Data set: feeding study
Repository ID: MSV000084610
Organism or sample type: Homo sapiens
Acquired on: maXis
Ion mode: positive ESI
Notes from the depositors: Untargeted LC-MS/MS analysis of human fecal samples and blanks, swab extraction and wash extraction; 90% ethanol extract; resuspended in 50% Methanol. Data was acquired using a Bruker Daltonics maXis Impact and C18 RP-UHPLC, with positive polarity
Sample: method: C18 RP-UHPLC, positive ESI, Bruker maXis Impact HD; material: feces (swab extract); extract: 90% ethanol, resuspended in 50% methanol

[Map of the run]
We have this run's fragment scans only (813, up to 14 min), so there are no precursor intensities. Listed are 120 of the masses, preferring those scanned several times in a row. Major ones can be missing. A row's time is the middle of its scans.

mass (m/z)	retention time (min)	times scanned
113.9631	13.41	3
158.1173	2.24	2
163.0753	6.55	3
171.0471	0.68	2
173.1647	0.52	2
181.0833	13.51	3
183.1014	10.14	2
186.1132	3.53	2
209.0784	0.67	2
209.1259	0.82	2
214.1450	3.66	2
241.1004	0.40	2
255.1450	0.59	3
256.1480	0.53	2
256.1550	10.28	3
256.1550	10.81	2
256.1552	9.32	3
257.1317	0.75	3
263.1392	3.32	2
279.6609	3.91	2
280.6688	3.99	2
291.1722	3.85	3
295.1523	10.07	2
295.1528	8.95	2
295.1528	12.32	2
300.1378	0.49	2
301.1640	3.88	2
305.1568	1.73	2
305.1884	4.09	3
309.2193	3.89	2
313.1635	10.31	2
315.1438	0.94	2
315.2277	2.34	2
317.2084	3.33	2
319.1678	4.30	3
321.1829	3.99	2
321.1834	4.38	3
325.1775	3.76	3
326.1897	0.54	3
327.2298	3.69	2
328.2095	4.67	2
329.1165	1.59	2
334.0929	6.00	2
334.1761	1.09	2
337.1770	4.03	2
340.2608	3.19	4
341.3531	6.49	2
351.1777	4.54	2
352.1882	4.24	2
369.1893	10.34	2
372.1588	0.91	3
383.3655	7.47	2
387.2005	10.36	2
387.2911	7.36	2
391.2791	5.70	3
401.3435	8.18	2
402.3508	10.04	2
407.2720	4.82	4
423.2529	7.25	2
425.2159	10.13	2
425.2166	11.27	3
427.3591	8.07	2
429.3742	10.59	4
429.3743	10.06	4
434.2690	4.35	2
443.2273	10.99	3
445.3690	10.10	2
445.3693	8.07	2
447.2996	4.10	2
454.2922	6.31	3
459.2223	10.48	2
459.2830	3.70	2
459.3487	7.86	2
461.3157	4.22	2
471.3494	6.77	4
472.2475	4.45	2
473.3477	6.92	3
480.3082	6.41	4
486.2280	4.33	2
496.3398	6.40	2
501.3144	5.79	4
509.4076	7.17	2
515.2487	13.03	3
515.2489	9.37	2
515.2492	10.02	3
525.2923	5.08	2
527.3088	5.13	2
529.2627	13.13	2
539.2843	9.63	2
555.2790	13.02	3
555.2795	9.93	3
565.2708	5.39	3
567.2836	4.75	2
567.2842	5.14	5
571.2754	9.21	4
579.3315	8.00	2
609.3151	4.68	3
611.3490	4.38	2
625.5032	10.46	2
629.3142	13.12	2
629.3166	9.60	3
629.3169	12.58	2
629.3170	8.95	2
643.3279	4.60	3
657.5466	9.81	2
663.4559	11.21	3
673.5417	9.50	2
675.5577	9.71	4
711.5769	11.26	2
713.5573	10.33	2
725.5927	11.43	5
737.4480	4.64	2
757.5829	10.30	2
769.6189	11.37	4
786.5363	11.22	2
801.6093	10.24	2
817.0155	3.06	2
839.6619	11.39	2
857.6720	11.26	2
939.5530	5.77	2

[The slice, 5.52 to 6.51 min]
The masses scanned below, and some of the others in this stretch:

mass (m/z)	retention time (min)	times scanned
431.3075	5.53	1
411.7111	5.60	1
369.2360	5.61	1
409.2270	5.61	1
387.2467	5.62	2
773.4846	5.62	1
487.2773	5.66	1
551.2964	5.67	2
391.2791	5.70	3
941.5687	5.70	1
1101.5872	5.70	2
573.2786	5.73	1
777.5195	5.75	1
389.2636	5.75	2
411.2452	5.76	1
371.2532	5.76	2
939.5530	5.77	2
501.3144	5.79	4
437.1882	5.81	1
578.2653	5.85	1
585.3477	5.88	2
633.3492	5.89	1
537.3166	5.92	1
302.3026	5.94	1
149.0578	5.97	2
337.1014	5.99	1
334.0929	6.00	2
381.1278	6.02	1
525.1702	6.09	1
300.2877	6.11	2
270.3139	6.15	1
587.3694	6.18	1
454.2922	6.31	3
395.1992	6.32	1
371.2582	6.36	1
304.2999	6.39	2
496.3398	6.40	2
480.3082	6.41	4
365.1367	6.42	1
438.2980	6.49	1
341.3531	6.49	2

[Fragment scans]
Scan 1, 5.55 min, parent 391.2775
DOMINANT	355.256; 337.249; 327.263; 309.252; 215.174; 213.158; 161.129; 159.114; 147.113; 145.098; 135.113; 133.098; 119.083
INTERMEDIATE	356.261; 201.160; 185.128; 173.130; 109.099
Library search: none. Tentative formulas, best first: C19H39N2O6+, score 0.23. Mass differences fit 2 H2O to 355.256, CH2O2 + H2O to 327.263.

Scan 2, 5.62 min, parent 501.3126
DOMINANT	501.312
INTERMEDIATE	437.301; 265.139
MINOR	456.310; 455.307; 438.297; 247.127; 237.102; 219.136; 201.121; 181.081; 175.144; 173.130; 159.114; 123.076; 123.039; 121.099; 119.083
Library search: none. Formula: undetermined. Mass differences fit CH2O2 to 455.307.

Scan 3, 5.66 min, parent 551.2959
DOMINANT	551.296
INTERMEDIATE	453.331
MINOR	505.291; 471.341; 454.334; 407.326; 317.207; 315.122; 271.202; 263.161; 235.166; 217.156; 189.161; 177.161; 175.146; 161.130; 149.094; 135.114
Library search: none. Formula: undetermined. Mass differences fit CH2O2 to 505.291, SO3 to 471.341.

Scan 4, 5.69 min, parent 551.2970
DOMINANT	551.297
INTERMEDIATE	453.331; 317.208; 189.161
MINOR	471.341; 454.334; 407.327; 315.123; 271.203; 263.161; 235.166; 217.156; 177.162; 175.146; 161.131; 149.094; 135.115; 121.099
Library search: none. Formula: undetermined. Mass differences fit SO3 to 471.341.

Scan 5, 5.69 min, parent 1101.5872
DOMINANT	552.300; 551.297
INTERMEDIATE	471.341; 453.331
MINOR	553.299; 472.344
Ion formula probably C60H93O14S2+. Some main peaks are unassigned, so the spectrum may be mixed.

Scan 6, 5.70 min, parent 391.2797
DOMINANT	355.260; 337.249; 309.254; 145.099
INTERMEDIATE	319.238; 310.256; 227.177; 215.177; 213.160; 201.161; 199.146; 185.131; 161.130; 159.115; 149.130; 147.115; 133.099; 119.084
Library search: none. Tentative formulas, best first: C19H39N2O6+, score 0.59. The first would be C19H38N2O6 as [M+H]+. Assuming C19H39N2O6+: assigned ions: 355.260 C19H35N2O4+, 337.249 C19H33N2O3+, 319.238 C19H31N2O2+, 309.254 C18H33N2O2+, 213.160 C11H21N2O2+, 201.161 C10H21N2O2+, 185.131 C14H17+, 161.130 C7H17N2O2+, 149.130 C6H17N2O2+, 145.099 C6H13N2O2+, 133.099 C5H13N2O2+, 119.084 C9H11+. Mass differences fit 2 H2O to 355.260, 3 H2O to 337.249.

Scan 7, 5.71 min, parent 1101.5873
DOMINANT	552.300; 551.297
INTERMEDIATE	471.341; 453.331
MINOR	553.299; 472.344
Ion formula probably C60H93O14S2+. Some main peaks are unassigned, so the spectrum may be mixed.

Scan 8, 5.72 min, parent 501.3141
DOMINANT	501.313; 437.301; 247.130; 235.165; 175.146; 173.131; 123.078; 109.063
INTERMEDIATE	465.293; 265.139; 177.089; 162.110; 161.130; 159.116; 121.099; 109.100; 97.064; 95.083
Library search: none. Formula: undetermined. Mass differences fit 2 H2O to 465.293.

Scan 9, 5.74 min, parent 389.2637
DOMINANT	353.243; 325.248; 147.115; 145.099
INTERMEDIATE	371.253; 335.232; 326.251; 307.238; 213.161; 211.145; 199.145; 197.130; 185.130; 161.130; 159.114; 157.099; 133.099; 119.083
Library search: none. Tentative formulas, best first: C19H37N2O6+, score 0.38. Mass differences fit H2O to 371.253, 2 H2O to 353.243, 3 H2O to 335.232, CH2O2 + H2O to 325.248.

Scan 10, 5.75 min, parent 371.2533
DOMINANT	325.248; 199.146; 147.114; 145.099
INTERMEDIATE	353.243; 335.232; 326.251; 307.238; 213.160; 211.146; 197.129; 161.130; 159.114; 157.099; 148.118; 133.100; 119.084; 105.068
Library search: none. Tentative formulas, best first: C19H35N2O5+, score 0.73. The first would be C19H34N2O5 as [M+H]+. Assuming C19H35N2O5+: assigned ions: 353.243 C19H33N2O4+, 335.232 C19H31N2O3+, 325.248 C18H33N2O3+, 307.238 C18H31N2O2+, 213.160 C11H21N2O2+, 211.146 C11H19N2O2+, 197.129 C10H17N2O2+, 161.130 C7H17N2O2+, 159.114 C7H15N2O2+, 157.099 C12H13+, 147.114 C6H15N2O2+, 145.099 C6H13N2O2+, 133.100 C10H13+, 119.084 C9H11+. Mass differences fit H2O to 353.243, 2 H2O to 335.232, CH2O2 to 325.248, CH2O2 + H2O to 307.238.

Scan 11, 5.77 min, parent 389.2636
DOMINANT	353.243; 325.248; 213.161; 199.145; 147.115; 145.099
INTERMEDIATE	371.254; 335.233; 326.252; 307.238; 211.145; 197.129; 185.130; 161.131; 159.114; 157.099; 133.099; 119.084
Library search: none. Tentative formulas, best first: C19H37N2O6+, score 0.34. Mass differences fit H2O to 371.254, 2 H2O to 353.243, 3 H2O to 335.233, CH2O2 + H2O to 325.248.

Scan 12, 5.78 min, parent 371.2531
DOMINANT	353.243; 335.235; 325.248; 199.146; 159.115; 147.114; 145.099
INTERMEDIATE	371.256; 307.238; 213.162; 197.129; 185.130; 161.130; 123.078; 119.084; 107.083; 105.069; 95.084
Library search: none. Tentative formulas, best first: C19H35N2O5+, score 0.72. The first would be C19H34N2O5 as [M+H]+. Assuming C19H35N2O5+: fragment formulas: 353.243 C19H33N2O4+, 335.235 C19H31N2O3+, 325.248 C18H33N2O3+, 307.238 C18H31N2O2+, 213.162 C16H21+, 197.129 C10H17N2O2+, 185.130 C9H17N2O2+, 161.130 C7H17N2O2+, 159.115 C7H15N2O2+, 147.114 C6H15N2O2+, 145.099 C6H13N2O2+, 119.084 C9H11+, 107.083 C3H11N2O2+, 105.069 C8H9+, 95.084 C7H11+. Mass differences fit H2O to 353.243, CH2O2 to 325.248, CH2O2 + H2O to 307.238.

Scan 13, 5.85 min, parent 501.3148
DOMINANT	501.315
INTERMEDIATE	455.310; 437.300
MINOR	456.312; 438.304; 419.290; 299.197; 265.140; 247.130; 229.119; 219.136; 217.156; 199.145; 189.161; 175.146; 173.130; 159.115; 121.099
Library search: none. Tentative formulas, best first: C25H45N2O8+, score 0.42. Mass differences fit CH2O2 to 455.310, CH2O2 + H2O to 437.300.

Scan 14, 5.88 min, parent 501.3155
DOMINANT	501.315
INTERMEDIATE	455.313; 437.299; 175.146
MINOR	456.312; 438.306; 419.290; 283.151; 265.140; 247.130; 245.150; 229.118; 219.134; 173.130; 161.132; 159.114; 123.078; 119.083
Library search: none. Tentative formulas, best first: C25H45N2O8+, score 0.51. The first would be C25H44N2O8 as [M+H]+. Assuming C25H45N2O8+: peaks explained: 455.313 C24H43N2O6+, 437.299 C24H41N2O5+, 419.290 C24H39N2O4+, 265.140 C10H21N2O6+, 245.150 C11H21N2O4+, 229.118 C10H17N2O4+, 219.134 C9H19N2O4+, 175.146 C13H19+, 173.130 C8H17N2O2+, 161.132 C12H17+, 159.114 C7H15N2O2+, 119.083 C4H11N2O2+. Mass differences fit CH2O2 + H2O to 437.299.

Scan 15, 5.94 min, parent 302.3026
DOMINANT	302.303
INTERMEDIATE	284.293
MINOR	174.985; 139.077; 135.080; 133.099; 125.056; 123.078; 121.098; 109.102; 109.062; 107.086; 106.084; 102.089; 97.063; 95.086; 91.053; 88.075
Ion formula C18H40NO2+; adduct and structure open. A better scan would help confirm this.

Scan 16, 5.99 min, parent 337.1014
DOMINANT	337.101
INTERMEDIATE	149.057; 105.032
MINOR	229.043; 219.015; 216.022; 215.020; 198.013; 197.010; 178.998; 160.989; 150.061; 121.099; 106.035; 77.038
Likely Diethylene glycol dibenzoate, O=C(OCCOCCOC(=O)c1ccccc1)c1ccccc1 (C18H18O5, [M+Na]+). (p = 0.77). Class: Benzene and substituted derivatives. This ion alone may not settle the call.
Fragment ions:
  337.101 C18H18NaO5+ (precursor)
  149.057 C7H10NaO2+
  77.038 C6H5+ phenyl

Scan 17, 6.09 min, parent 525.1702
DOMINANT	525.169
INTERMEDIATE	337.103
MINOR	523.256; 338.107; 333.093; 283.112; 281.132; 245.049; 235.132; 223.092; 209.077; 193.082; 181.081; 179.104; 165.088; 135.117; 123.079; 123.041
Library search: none. Formula: undetermined. By mass alone: 135.117 C10H15+.

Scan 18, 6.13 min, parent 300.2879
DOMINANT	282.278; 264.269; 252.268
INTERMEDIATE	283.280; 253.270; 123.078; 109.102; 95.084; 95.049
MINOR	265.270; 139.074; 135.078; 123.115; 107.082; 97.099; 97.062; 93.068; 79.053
Ion formula probably C18H38NO2+. A better scan would help confirm this. (p = 0.68).
Fragment ions:
  282.278 C18H36NO+ (loss of H2O)
  264.269 C18H34N+ (loss of 2 H2O)
  252.268 C17H34N+ (loss of CH4O2)
  123.115 C9H15+
  109.102 C8H13+
  97.099 C7H13+
  95.049 C6H7O+
  93.068 C7H9+
  79.053 C6H7+

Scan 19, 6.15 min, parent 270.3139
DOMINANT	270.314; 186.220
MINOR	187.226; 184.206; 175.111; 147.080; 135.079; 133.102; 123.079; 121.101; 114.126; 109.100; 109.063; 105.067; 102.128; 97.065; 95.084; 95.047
Ion formula probably C18H40N+. A better scan would help confirm this. (p = 0.84).
Fragment ions:
  270.314 C18H40N+ (precursor)
  186.220 C12H28N+ (loss of C6H12)
  184.206 C12H26N+ (loss of C6H14)
  102.128 C6H16N+

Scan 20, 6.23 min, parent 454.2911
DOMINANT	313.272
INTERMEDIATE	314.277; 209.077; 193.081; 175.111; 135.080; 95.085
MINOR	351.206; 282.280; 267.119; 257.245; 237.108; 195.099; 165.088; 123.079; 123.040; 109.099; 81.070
Ion formula probably C21H45NO7P+. (p = 0.76). Class: Glycerophospholipids.
Fragment ions:
  351.206 C20H32O3P+
  313.272 C19H37O3+
  282.280 C18H36NO+
  257.245 C16H33O2+
  195.099 C11H15O3+
  175.111 C12H15O+
  135.080 C9H11O+
  95.085 C7H11+
  81.070 C6H9+

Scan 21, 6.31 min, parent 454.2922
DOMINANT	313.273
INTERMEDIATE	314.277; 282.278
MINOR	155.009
[M+H]+ of LPE 16:0, C21H44NO7P (rule-based lipid annotation).
Fragment ions:
  313.273 C19H37O3+
  282.278 C18H36NO+
  155.009 C3H8O5P+

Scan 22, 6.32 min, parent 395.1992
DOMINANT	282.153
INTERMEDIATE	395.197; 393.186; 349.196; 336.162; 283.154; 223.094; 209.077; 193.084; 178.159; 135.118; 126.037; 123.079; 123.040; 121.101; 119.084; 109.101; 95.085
Ion formula probably C23H32KO3+. This ion alone may not settle the call. Some main peaks are unassigned, so the spectrum may be mixed.

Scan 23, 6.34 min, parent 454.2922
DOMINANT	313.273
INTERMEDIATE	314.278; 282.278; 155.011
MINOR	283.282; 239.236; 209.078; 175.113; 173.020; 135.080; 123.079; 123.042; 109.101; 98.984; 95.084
Fragments are those of a lysophosphatidylethanolamine. Mass fits LPE 16:0, C21H44NO7P, as [M+H]+.
Fragment ions:
  313.273 C19H37O3+
  282.278 C18H36NO+
  239.236 C16H31O+
  175.113 C12H15O+
  173.020 C3H10O6P+
  155.011 C3H8O5P+
  135.080 C9H11O+
  109.101 C8H13+
  98.984 H4O4P+
  95.084 C7H11+

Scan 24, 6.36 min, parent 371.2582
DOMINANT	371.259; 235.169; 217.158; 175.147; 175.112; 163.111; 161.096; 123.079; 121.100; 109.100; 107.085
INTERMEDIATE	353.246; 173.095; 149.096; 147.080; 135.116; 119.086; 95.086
Likely 3-oxochola-4,6-dien-24-oate, CC(CCC(=O)O)C1CCC2C3C=CC4=CC(=O)CCC4(C)C3CCC12C or a close isomer (C24H34O3, [M+H]+). (p = 0.83). Class: Steroids and steroid derivatives.
Fragment ions:
  371.259 C24H35O3+ (precursor)
  353.246 C24H33O2+ (loss of H2O)
  235.169 C15H23O2+
  217.158 C15H21O+
  175.147 C13H19+
  175.112 C12H15O+
  173.095 C12H13O+
  163.111 C11H15O+
  161.096 C11H13O+
  149.096 C10H13O+
  147.080 C10H11O+
  135.116 C10H15+
  119.086 C9H11+
  109.100 C8H13+
  107.085 C8H11+
  95.086 C7H11+
Ranked candidates for C24H34O3 [M+H]+:
  3-oxochola-4,6-dien-24-oate, CC(CCC(=O)O)C1CCC2C3C=CC4=CC(=O)CCC4(C)C3CCC12C: 0.42
  C=CCC1CC2=CC(=O)CCC2(C)C2CCC3(C)C(CC(=O)O)CCC3C12: 0.03
  other: 0.55

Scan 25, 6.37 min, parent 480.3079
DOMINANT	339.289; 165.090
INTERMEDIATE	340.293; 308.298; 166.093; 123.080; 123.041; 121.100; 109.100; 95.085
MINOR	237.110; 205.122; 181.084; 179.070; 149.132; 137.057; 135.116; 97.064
Lipid: LPE 18:1 (C23H46NO7P, [M+H]+).
Fragment ions:
  339.289 C21H39O3+
  308.298 C20H38NO+
  237.110 C13H17O4+
  205.122 C13H17O2+
  181.084 C10H13O3+
  179.070 C10H11O3+
  165.090 C10H13O2+
  149.132 C11H17+
  135.116 C10H15+
  109.100 C8H13+
  97.064 C6H9O+
  95.085 C7H11+

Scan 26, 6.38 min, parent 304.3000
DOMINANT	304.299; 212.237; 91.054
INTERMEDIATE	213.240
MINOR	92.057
Likely Benzododecinium, CCCCCCCCCCCC[N+](C)(C)Cc1ccccc1 or a close isomer (C21H38N, [M]+). (p = 0.90). Class: Benzene and substituted derivatives. A better scan would help confirm this.
Fragment ions:
  304.299 C21H38N+ (precursor)
  212.237 C14H30N+ (loss of C7H8)
  91.054 C7H7+

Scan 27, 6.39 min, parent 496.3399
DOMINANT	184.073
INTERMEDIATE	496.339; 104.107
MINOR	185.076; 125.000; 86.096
Lipid: LPC 16:0 (C24H50NO7P, [M+H]+).
Fragment ions:
  496.339 C24H51NO7P+ (precursor)
  184.073 C5H15NO4P+
  125.000 C2H6O4P+
  104.107 C5H14NO+
  86.096 C5H12N+

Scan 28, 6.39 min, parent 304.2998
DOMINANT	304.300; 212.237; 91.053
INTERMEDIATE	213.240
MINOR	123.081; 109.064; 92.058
Likely Benzododecinium, CCCCCCCCCCCC[N+](C)(C)Cc1ccccc1 or a close isomer (C21H38N, [M]+). (p = 0.90). Class: Benzene and substituted derivatives. A better scan would help confirm this.
Fragment ions:
  304.300 C21H38N+ (precursor)
  212.237 C14H30N+ (loss of C7H8)
  91.053 C7H7+

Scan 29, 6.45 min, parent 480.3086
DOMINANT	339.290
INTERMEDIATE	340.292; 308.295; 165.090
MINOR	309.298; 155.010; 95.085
Level 3: LPE 18:1 | C23H46NO7P | [M+H]+.
Fragment ions:
  339.290 C21H39O3+
  308.295 C20H38NO+
  165.090 C10H13O2+
  155.010 C3H8O5P+
  95.085 C7H11+

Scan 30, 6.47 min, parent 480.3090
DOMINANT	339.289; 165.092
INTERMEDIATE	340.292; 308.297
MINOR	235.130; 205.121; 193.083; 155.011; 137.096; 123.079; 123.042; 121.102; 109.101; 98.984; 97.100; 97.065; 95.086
Fragments are those of a lysophosphatidylethanolamine. Mass fits LPE 18:1, C23H46NO7P, as [M+H]+. Double-bond position and branching are not determined.
Fragment ions:
  339.289 C21H39O3+
  308.297 C20H38NO+
  205.121 C13H17O2+
  165.092 C10H13O2+
  155.011 C3H8O5P+
  137.096 C9H13O+
  109.101 C8H13+
  98.984 H4O4P+
  97.100 C7H13+
  97.065 C6H9O+
  95.086 C7H11+

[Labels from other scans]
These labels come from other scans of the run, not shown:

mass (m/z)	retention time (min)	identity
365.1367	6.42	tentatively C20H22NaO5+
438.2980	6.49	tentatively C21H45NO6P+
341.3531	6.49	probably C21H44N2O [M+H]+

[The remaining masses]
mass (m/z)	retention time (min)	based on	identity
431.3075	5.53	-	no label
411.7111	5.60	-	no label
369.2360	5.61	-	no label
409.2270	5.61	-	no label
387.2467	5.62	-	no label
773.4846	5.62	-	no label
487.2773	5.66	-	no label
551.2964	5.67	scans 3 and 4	no label
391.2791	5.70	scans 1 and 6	no label
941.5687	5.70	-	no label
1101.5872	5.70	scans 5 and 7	tentatively C60H93O14S2+ (the spectrum may be mixed)
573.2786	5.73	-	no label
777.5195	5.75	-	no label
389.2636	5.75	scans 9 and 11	no label
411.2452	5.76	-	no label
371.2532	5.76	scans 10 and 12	no label
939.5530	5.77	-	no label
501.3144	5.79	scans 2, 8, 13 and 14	no label
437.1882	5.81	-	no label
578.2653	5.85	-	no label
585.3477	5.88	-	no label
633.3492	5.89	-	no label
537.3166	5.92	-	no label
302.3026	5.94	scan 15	probably C18H40NO2+
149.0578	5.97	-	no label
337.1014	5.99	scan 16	likely Diethylene glycol dibenzoate, C18H18O5 [M+Na]+, usually a lab contaminant
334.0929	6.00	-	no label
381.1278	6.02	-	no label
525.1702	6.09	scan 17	no label
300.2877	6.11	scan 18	tentatively C18H38NO2+
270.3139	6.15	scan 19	tentatively C18H40N+
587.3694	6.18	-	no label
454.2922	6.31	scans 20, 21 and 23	LPE 16:0, C21H44NO7P [M+H]+
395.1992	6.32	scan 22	tentatively C23H32KO3+ (the spectrum may be mixed)
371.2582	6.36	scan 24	likely 3-oxochola-4,6-dien-24-oate or an isomer, C24H34O3 [M+H]+
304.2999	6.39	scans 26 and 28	likely Benzododecinium or an isomer, C21H38N [M]+, usually a lab contaminant
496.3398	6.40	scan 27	LPC 16:0, C24H50NO7P [M+H]+
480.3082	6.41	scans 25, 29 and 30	LPE 18:1, C23H46NO7P [M+H]+